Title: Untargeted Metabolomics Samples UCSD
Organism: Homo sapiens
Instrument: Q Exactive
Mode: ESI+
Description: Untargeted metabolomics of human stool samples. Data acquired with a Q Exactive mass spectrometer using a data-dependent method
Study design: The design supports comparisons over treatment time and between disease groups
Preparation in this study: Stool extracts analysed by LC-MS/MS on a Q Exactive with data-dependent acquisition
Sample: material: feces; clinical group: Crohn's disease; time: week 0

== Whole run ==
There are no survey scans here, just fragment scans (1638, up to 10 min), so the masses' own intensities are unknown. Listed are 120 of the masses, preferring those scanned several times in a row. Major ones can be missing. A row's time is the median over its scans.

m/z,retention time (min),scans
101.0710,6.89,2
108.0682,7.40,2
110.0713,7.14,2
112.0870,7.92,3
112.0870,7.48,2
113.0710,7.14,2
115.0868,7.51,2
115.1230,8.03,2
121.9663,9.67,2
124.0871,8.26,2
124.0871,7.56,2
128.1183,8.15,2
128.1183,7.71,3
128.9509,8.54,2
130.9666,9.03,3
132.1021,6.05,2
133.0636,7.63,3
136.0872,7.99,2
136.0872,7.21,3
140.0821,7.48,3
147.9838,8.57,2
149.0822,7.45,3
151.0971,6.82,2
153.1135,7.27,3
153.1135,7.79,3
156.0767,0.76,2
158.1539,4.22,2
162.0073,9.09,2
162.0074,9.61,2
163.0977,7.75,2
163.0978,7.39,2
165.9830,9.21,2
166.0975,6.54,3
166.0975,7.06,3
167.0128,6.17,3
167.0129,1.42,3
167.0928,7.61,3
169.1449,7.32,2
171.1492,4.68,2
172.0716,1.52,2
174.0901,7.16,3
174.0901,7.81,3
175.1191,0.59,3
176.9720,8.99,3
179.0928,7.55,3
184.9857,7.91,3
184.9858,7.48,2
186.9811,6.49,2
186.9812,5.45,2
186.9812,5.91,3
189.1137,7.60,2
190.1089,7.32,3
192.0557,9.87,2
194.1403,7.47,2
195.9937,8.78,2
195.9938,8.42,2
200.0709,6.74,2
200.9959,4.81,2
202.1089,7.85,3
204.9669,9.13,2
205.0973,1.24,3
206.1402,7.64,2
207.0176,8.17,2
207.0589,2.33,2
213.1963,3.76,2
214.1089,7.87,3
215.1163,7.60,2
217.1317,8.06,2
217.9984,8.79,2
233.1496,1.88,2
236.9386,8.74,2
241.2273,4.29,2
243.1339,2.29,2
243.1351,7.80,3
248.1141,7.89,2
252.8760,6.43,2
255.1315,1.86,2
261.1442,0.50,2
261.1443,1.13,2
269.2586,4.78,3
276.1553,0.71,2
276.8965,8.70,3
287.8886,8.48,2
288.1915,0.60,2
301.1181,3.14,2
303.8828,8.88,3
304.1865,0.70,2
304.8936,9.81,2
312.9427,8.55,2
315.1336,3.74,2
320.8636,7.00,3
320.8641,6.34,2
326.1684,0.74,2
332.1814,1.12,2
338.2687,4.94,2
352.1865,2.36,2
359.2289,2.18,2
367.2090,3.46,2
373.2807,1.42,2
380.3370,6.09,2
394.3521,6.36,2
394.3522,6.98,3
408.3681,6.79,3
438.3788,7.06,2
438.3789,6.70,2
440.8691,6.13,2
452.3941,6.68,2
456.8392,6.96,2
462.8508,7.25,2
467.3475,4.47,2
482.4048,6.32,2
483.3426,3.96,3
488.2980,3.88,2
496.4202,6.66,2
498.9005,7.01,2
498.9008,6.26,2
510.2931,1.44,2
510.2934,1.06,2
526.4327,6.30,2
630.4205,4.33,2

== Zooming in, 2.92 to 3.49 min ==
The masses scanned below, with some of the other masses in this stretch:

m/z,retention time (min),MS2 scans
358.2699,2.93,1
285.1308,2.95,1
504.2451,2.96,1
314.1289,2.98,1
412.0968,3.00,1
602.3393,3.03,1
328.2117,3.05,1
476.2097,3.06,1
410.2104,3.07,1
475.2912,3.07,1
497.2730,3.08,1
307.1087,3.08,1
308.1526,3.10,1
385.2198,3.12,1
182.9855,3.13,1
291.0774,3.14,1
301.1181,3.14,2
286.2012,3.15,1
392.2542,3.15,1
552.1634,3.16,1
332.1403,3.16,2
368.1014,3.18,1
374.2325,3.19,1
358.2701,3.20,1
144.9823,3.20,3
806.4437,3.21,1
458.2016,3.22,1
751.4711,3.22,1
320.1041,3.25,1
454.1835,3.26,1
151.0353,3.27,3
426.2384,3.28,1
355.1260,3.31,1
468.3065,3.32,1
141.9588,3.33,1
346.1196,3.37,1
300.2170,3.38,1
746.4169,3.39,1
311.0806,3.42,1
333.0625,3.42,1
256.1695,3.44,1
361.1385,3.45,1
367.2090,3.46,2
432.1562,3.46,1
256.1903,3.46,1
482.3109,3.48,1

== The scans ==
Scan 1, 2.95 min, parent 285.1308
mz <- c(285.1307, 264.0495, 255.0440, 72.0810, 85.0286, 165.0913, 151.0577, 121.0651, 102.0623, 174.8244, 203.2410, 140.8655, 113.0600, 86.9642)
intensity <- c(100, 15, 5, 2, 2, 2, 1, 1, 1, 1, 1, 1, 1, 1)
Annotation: Small ions: 121.0651 C8H9O+, 113.0600 C6H9O2+, 85.0286 C4H5O2+, 72.0810 C4H10N+.

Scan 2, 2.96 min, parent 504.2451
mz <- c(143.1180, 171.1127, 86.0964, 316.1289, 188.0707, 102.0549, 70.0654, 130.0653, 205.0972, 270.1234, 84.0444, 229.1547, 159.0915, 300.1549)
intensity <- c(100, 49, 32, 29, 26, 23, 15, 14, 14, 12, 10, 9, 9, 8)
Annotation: C24H34N5O7+; most likely C24H33N5O7 as [M+H]+. No structure assigned.
Assigned peaks:
70.0654: C4H8N+
84.0444: C4H6NO+
86.0964: C5H12N+
102.0549: C4H8NO2+
130.0653: C9H8N+
143.1180: C7H15N2O+
159.0915: C10H11N2+
171.1127: C8H15N2O2+
188.0707: C11H10NO2+
205.0972: C11H13N2O2+
229.1547: C11H21N2O3+
270.1234: C15H16N3O2+
300.1549: C13H22N3O5+
316.1289: C16H18N3O4+
Ranked candidates for C24H33N5O7 [M+H]+:
CC(C)CC(NC(=O)CN)C(=O)NC(CCC(=O)O)C(=O)NC(Cc1c[nH]c2ccccc12)C(=O)O (in silico) 0.06
CCC(C)C(NC(=O)CN)C(=O)NC(CCC(=O)O)C(=O)NC(Cc1c[nH]c2ccccc12)C(=O)O (in silico) 0.04
not listed 0.90

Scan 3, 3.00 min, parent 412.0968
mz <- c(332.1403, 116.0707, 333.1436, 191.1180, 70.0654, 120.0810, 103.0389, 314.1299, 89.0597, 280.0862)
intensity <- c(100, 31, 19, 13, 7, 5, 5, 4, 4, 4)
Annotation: Mass differences fit SO3 to 332.1403. Small ions: 120.0810 C8H10N+, 116.0707 C5H10NO2+, 103.0389 C4H7O3+, 70.0654 C4H8N+.

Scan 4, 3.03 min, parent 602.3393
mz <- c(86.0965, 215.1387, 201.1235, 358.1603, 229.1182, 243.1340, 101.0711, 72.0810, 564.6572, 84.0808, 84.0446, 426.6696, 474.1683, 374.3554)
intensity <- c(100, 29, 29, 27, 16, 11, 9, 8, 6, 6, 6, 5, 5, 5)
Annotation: Tentative composition C27H48N5O10+.
Assigned peaks:
72.0810: C4H10N+
84.0446: C4H6NO+
84.0808: C5H10N+
86.0965: C5H12N+
101.0711: C4H9N2O+
201.1235: C9H17N2O3+
215.1387: C10H19N2O3+
229.1182: C10H17N2O4+
243.1340: C11H19N2O4+
358.1603: C15H24N3O7+

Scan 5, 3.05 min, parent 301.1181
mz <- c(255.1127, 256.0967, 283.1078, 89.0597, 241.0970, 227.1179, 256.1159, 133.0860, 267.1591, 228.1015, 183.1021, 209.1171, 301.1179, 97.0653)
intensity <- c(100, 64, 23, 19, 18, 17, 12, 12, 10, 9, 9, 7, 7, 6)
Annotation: The ion is C16H17N2O4+.
Assigned peaks:
97.0653: C6H9O+
227.1179: C14H15N2O+
228.1015: C14H14NO2+
241.0970: C14H13N2O2+
255.1127: C15H15N2O2+
256.0967: C15H14NO3+
283.1078: C16H15N2O3+
301.1179: C16H17N2O4+ (precursor)
Ranked candidates for C16H16N2O4 [M+H]+:
CC1=C(O)C2C(=O)c3c(O)c(C)cc(N)c3C(=O)C2C(N)=C1 0.04
CCc1cc(=O)n(C)c2c1C(=O)C1=C(NC(O)C=C1C)C2=O 0.04
C=CC1=C(C)C(=CC2=NC(=O)C(CCC(=O)O)=C2C)NC1=O 0.04
not listed 0.88

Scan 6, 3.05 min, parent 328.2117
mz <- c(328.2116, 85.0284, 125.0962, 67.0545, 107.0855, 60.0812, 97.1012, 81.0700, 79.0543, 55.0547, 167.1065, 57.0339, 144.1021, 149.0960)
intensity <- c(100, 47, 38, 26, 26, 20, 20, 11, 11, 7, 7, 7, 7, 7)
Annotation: acylcarnitine; CAR 10:2;O; C17H29NO5; [M+H]+.
Assigned peaks:
55.0547: C4H7+
57.0339: C3H5O+
60.0812: C3H10N+
67.0545: C5H7+
79.0543: C6H7+
81.0700: C6H9+
85.0284: C4H5O2+
97.1012: C7H13+
107.0855: C8H11+
125.0962: C8H13O+
144.1021: C7H14NO2+
149.0960: C10H13O+
167.1065: C10H15O2+
328.2116: C17H30NO5+ (precursor)

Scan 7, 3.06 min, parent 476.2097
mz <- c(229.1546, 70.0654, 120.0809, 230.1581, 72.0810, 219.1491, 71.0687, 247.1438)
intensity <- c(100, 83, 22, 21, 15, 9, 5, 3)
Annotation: Small ions: 120.0809 C8H10N+, 72.0810 C4H10N+, 70.0654 C4H8N+. Often a marker: 120.0809 (phenylalanine immonium), 70.0654 (proline immonium); isomers are possible.

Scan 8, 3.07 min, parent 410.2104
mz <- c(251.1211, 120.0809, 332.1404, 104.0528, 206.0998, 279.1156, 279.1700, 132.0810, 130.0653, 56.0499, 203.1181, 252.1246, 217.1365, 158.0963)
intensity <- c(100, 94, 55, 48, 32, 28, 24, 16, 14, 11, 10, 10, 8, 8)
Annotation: [M+H]+ of C20H31N3O4S; a weak lead is Met-Phe-Leu, CSCCC(N)C(=O)NC(Cc1ccccc1)C(=O)NC(CC(C)C)C(=O)O or something close to it.
Assigned peaks:
56.0499: C3H6N+
104.0528: C4H10NS+
120.0809: C8H10N+
130.0653: C9H8N+
132.0810: C9H10N+
158.0963: C11H12N+
203.1181: C12H15N2O+
206.0998: C12H16NS+
217.1365: C10H21N2OS+
251.1211: C13H19N2OS+
279.1156: C14H19N2O2S+
279.1700: C15H23N2O3+

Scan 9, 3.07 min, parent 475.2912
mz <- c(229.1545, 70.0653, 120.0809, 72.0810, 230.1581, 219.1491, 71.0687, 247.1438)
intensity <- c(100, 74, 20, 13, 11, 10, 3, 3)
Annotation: The ion is C25H39N4O5+.
Assigned peaks:
70.0653: C4H8N+
72.0810: C4H10N+
120.0809: C8H10N+
219.1491: C13H19N2O+
229.1545: C11H21N2O3+

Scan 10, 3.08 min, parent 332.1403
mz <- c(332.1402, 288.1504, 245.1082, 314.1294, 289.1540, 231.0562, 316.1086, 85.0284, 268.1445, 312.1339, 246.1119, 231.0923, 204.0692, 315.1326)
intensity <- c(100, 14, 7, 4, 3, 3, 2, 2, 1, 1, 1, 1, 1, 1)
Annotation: The ion is C17H19FN3O3+.
Assigned peaks:
85.0284: C4H5O2+
231.0562: C12H8FN2O2+
268.1445: C16H18N3O+
288.1504: C16H19FN3O+
312.1339: C17H18N3O3+
314.1294: C17H17FN3O2+
316.1086: C16H15FN3O3+
332.1402: C17H19FN3O3+ (precursor)

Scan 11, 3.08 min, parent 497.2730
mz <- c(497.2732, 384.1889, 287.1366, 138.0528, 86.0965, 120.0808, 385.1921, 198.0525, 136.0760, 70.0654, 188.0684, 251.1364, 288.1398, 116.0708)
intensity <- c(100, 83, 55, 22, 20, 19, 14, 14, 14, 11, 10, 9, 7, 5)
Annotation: C25H38N4NaO5+; most likely C25H38N4O5 as [M+Na]+. No structure assigned.
Assigned peaks:
70.0654: C4H8N+
86.0965: C5H12N+
116.0708: C5H10NO2+
120.0808: C8H10N+
136.0760: C8H10NO+
138.0528: C5H9NNaO2+
188.0684: C9H11NNaO2+
198.0525: C10H9NNaO2+
251.1364: C11H20N2NaO3+
287.1366: C14H20N2NaO3+
384.1889: C19H27N3NaO4+
497.2732: C25H38N4NaO5+ (precursor)
Ranked candidates for C25H38N4O5 [M+Na]+:
CCC(C)C(NC(=O)C1CCCN1C(=O)C(Cc1ccccc1)NC(=O)C(N)C(C)C)C(=O)O (in silico) 0.07
CC(C)CC(NC(=O)C1CCCN1C(=O)C(Cc1ccccc1)NC(=O)C(N)C(C)C)C(=O)O (in silico) 0.06
not listed 0.87

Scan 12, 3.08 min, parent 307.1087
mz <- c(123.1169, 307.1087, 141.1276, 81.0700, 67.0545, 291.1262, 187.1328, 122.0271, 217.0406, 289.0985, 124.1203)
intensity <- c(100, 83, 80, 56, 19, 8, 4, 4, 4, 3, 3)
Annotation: Tentative formulas, best first: C16H20O4P+, score 0.21. Small ions: 141.1276 C9H17O+, 123.1169 C9H15+, 81.0700 C6H9+, 67.0545 C5H7+.

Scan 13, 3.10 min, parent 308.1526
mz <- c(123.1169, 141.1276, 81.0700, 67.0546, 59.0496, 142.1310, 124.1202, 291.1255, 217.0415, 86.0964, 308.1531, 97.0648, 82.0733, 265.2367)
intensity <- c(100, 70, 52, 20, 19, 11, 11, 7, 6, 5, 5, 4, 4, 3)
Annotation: The ion is C13H26NO5S+.
Assigned peaks:
59.0496: C3H7O+
67.0546: C5H7+
81.0700: C6H9+
86.0964: C5H12N+
97.0648: C6H9O+
123.1169: C9H15+
141.1276: C9H17O+
291.1255: C13H23O5S+
308.1531: C13H26NO5S+ (precursor)

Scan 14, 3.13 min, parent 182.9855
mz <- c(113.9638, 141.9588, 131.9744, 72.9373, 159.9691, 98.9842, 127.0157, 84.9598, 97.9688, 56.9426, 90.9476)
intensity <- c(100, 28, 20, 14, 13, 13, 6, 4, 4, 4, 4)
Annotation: Reads as inorganic or metal-containing ion.

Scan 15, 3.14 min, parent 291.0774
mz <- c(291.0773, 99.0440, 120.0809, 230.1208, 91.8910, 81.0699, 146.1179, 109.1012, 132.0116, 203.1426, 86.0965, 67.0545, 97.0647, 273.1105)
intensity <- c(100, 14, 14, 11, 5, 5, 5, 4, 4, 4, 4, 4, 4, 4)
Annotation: C12H16N2NaO3S+; most likely C12H16N2O3S as [M+Na]+. No structure assigned. A better scan would help confirm this.
Assigned peaks:
67.0545: C5H7+
81.0699: C6H9+
86.0965: C5H12N+
97.0647: C6H9O+
99.0440: C5H7O2+
109.1012: C8H13+
120.0809: C8H10N+
132.0116: C4H6NO2S+
291.0773: C12H16N2NaO3S+ (precursor)

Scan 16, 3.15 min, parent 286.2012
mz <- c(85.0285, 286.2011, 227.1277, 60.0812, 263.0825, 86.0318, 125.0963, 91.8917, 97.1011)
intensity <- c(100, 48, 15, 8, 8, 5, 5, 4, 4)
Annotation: The ion is C15H28NO4+.
Assigned peaks:
60.0812: C3H10N+
85.0285: C4H5O2+
125.0963: C8H13O+
227.1277: C12H19O4+
286.2011: C15H28NO4+ (precursor)

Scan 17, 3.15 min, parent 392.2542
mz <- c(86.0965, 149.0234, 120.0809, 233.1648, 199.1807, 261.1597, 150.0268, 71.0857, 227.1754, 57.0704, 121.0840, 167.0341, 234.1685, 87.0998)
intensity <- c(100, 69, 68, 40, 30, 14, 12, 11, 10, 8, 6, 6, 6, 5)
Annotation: C21H34N3O4+; most likely C21H33N3O4 as [M+H]+. No structure assigned.
Assigned peaks:
57.0704: C4H9+
71.0857: C5H11+
86.0965: C5H12N+
120.0809: C8H10N+
149.0234: C8H5O3+
167.0341: C8H7O4+
199.1807: C11H23N2O+
227.1754: C12H23N2O2+
233.1648: C14H21N2O+
261.1597: C15H21N2O2+
Ranked candidates for C21H33N3O4 [M+H]+:
Ile-Phe-Ile, CCC(C)C(N)C(=O)NC(Cc1ccccc1)C(=O)NC(C(=O)O)C(C)CC 0.09
Leu-Phe-Ile, CCC(C)C(NC(=O)C(Cc1ccccc1)NC(=O)C(N)CC(C)C)C(=O)O 0.07
Leu-Phe-Leu, CC(C)CC(N)C(=O)NC(Cc1ccccc1)C(=O)NC(CC(C)C)C(=O)O 0.05
Ile-Phe-Leu, CCC(C)C(N)C(=O)NC(Cc1ccccc1)C(=O)NC(CC(C)C)C(=O)O 0.03
not listed 0.76

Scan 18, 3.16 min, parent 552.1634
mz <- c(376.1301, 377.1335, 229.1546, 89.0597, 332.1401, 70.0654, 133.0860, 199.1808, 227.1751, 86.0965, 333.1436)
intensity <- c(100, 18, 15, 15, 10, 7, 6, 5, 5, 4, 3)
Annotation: Tentative composition C24H27FN3O11+.
Assigned peaks:
70.0654: C4H8N+
86.0965: C5H12N+
89.0597: C4H9O2+
133.0860: C6H13O3+
229.1546: C11H21N2O3+
376.1301: C18H19FN3O5+

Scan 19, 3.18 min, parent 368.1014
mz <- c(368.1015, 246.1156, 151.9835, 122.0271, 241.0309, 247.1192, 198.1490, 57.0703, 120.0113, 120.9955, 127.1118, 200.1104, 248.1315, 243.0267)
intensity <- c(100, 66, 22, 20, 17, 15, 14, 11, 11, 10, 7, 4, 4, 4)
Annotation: [M+Na]+ of C17H16FN3O4; best candidate, uncertain: 3-oxociprofloxacin, O=C1CN(c2cc3c(cc2F)c(=O)c(C(=O)O)cn3C2CC2)CCN1. Another ion of the same compound would help confirm this.
Assigned peaks:
57.0703: C4H9+
122.0271: C6H3FN2+•
151.9835: C3HN2NaO4+•
246.1156: C14H15FN2O+•
368.1015: C17H16FN3NaO4+ (precursor)

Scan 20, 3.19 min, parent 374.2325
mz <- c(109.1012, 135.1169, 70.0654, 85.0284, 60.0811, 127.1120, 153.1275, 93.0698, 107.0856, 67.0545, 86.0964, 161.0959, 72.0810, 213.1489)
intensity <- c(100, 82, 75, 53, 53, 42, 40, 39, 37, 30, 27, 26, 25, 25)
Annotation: Tentative composition C22H32NO4+.
Assigned peaks:
60.0811: C3H10N+
67.0545: C5H7+
70.0654: C4H8N+
72.0810: C4H10N+
85.0284: C4H5O2+
86.0964: C5H12N+
93.0698: C7H9+
107.0856: C8H11+
109.1012: C8H13+
127.1120: C8H15O+
135.1169: C10H15+
153.1275: C10H17O+
161.0959: C11H13O+
213.1489: C12H21O3+

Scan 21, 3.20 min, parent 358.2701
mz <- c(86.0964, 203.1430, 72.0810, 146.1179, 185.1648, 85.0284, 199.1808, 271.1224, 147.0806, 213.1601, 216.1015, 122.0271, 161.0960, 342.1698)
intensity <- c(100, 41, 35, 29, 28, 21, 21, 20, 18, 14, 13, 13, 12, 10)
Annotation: C18H36N3O4+; most likely C18H35N3O4 as [M+H]+. No structure assigned.
Assigned peaks:
72.0810: C4H10N+
85.0284: C4H5O2+
86.0964: C5H12N+
146.1179: C7H16NO2+
147.0806: C10H11O+
161.0960: C11H13O+
185.1648: C10H21N2O+
199.1808: C11H23N2O+
213.1601: C11H21N2O2+

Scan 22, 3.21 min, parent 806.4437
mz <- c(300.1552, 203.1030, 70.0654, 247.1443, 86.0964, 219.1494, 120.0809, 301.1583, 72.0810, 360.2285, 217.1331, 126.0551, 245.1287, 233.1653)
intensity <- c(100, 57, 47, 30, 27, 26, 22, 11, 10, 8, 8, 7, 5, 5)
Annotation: C42H60N7O9+; most likely C42H59N7O9 as [M+H]+. No structure assigned.
Assigned peaks:
70.0654: C4H8N+
72.0810: C4H10N+
86.0964: C5H12N+
120.0809: C8H10N+
126.0551: C6H8NO2+
203.1030: C8H15N2O4+
217.1331: C13H17N2O+
219.1494: C13H19N2O+
233.1653: C14H21N2O+
245.1287: C14H17N2O2+
247.1443: C14H19N2O2+
300.1552: C13H22N3O5+
360.2285: C20H30N3O3+

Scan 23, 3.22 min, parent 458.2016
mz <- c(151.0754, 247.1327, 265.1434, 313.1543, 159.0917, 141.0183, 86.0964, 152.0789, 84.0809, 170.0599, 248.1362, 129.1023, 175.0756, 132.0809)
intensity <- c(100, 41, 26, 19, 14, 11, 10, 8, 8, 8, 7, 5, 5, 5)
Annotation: C21H32NO10+; most likely C21H28O10 as [M+NH4]+. No structure assigned.
Assigned peaks:
141.0183: C6H5O4+
151.0754: C9H11O2+
170.0599: C11H8NO+
175.0756: C11H11O2+
247.1327: C15H19O3+
265.1434: C15H21O4+
Ranked candidates for C21H28O10 [M+NH4]+:
gamma-CEHC glucuronide, Cc1c(OC2OC(C(=O)O)C(O)C(O)C2O)cc2c(c1C)OC(C)(CCC(=O)O)CC2 0.45
not listed 0.55

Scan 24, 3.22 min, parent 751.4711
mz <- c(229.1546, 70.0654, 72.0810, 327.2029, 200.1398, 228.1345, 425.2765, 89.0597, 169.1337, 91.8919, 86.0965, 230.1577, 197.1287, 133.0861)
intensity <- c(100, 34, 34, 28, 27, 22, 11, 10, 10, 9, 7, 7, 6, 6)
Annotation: Tentative formulas, best first: C36H63N8O9+, score 0.08. Small ions: 169.1337 C9H17N2O+, 133.0861 C6H13O3+, 89.0597 C4H9O2+, 86.0965 C5H12N+, 72.0810 C4H10N+, 70.0654 C4H8N+. Often a marker: 70.0654 (proline immonium); isomers are possible.

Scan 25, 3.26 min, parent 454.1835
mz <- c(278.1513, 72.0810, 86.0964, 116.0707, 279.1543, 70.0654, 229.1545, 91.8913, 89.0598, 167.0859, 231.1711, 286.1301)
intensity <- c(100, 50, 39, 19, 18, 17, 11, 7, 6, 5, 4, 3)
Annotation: The ion is C23H29NNaO7+. Another ion of the same compound would help confirm this.
Assigned peaks:
70.0654: C4H8N+
72.0810: C4H10N+
86.0964: C5H12N+
89.0598: C4H9O2+
116.0707: C5H10NO2+
167.0859: C13H11+
278.1513: C17H21NNaO+

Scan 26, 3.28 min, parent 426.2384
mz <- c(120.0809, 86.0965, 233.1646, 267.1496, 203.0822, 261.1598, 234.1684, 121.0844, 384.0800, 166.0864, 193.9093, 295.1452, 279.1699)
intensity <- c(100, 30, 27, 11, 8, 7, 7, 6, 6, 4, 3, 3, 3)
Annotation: C24H32N3O4+; most likely C24H31N3O4 as [M+H]+. No structure assigned.
Assigned peaks:
86.0965: C5H12N+
120.0809: C8H10N+
203.0822: C11H11N2O2+
233.1646: C14H21N2O+
261.1598: C15H21N2O2+
267.1496: C17H19N2O+
Ranked candidates for C24H31N3O4 [M+H]+:
Phe-Leu-Phe, CC(C)CC(NC(=O)C(N)Cc1ccccc1)C(=O)NC(Cc1ccccc1)C(=O)O 0.25
Leu-Phe-Phe, CC(C)CC(N)C(=O)NC(Cc1ccccc1)C(=O)NC(Cc1ccccc1)C(=O)O 0.14
Phe-Phe-Leu, CC(C)CC(NC(=O)C(Cc1ccccc1)NC(=O)C(N)Cc1ccccc1)C(=O)O 0.04
Phe-Ile-Phe, CCC(C)C(NC(=O)C(N)Cc1ccccc1)C(=O)NC(Cc1ccccc1)C(=O)O 0.03
not listed 0.54

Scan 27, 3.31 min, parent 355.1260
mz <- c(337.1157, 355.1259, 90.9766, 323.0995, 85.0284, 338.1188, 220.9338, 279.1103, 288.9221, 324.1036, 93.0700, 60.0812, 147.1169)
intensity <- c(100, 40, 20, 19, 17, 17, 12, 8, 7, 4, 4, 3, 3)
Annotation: C17H20N2NaO5+; most likely C17H20N2O5 as [M+Na]+. No structure assigned. Another ion of the same compound would help confirm this.
Assigned peaks:
85.0284: C4H5O2+
279.1103: C15H16N2NaO2+
323.0995: C16H16N2NaO4+
337.1157: C17H18N2NaO4+
355.1259: C17H20N2NaO5+ (precursor)

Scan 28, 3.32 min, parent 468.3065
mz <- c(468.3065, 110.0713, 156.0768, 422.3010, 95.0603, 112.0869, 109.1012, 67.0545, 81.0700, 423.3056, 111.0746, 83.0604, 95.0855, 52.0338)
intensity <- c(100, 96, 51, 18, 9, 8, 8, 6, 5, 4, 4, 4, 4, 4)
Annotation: C24H42N3O6+; most likely C24H41N3O6 as [M+H]+. No structure assigned.
Assigned peaks:
67.0545: C5H7+
81.0700: C6H9+
83.0604: C4H7N2+
95.0603: C5H7N2+
109.1012: C8H13+
110.0713: C5H8N3+
112.0869: C5H10N3+
156.0768: C6H10N3O2+
422.3010: C23H40N3O4+
468.3065: C24H42N3O6+ (precursor)

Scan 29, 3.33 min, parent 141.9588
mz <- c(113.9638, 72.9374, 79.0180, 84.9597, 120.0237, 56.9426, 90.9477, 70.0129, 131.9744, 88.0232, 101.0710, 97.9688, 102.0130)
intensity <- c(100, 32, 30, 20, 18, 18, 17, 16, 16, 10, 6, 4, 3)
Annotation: Reads as inorganic or metal-containing ion.

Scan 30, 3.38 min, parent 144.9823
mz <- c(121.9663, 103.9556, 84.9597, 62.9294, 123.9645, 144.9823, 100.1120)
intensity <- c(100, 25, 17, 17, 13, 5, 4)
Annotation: Reads as inorganic or metal-containing ion.

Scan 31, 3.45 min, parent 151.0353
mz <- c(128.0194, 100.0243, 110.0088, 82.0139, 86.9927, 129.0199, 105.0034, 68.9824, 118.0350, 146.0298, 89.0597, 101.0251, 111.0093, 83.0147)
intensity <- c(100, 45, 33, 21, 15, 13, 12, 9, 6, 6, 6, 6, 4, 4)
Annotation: Probably not a sample metabolite as such: magnesium adduct ion, MgC5H7N2O2+.

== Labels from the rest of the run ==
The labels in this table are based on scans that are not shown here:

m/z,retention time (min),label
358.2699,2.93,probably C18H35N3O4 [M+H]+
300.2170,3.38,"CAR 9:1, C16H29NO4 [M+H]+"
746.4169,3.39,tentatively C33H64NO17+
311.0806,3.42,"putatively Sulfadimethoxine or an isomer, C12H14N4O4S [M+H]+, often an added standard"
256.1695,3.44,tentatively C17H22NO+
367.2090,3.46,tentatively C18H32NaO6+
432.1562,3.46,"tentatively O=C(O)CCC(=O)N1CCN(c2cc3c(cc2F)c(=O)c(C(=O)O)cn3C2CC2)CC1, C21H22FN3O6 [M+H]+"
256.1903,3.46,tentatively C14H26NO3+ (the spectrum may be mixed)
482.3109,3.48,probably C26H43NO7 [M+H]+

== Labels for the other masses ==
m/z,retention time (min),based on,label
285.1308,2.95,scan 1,no label
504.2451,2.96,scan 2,probably C24H33N5O7 [M+H]+
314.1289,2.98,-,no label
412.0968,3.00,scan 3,no label
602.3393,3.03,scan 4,tentatively C27H48N5O10+
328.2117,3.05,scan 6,"CAR 10:2;O, C17H29NO5 [M+H]+"
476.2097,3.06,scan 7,no label
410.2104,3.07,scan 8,"tentatively Met-Phe-Leu or an isomer, C20H31N3O4S [M+H]+"
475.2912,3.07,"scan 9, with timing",probably [M+H]+ of the molecule that gives 497.2730 (C25H38N4O5)
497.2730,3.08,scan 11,probably C25H38N4O5 [M+Na]+
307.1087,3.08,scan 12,no label
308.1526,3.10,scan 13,C13H26NO5S+
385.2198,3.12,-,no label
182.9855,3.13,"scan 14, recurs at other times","probably an inorganic or metal-containing ion (perhaps background, or a peak's tail)"
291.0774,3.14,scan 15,probably C12H16N2O3S [M+Na]+
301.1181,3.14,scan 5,C16H17N2O4+
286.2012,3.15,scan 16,C15H28NO4+
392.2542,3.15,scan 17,probably C21H33N3O4 [M+H]+
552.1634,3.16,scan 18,tentatively C24H27FN3O11+
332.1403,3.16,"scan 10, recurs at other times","C17H19FN3O3+ (perhaps background, or a peak's tail)"
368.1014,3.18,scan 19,"tentatively 3-oxociprofloxacin, C17H16FN3O4 [M+Na]+"
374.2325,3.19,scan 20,tentatively C22H32NO4+
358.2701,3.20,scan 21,probably C18H35N3O4 [M+H]+
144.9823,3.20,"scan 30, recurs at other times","probably an inorganic or metal-containing ion (perhaps background, or a peak's tail)"
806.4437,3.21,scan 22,probably C42H59N7O9 [M+H]+
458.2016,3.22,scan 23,probably C21H28O10 [M+NH4]+
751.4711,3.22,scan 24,no label
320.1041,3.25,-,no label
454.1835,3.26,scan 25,probably C23H29NNaO7+
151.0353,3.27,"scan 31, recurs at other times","probably a magnesium adduct ion (perhaps background, or a peak's tail)"
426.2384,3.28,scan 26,probably C24H31N3O4 [M+H]+
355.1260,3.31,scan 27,probably C17H20N2O5 [M+Na]+
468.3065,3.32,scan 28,probably C24H41N3O6 [M+H]+
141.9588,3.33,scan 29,probably an inorganic or metal-containing ion
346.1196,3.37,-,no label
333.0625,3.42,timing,"probably [M+Na]+ of the molecule that gives 311.0806 (putatively Sulfadimethoxine or an isomer), often an added standard"
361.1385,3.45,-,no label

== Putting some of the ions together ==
- At 3.08 min, 2 masses probably come from one molecule, C25H38N4O5: 497.2730 [M+Na]+ and 475.2912 [M+H]+.
- At 3.42 min, 2 masses probably come from one molecule, putatively Sulfadimethoxine or an isomer (C12H14N4O4S), often an added standard: 311.0806 [M+H]+ and 333.0625 [M+Na]+.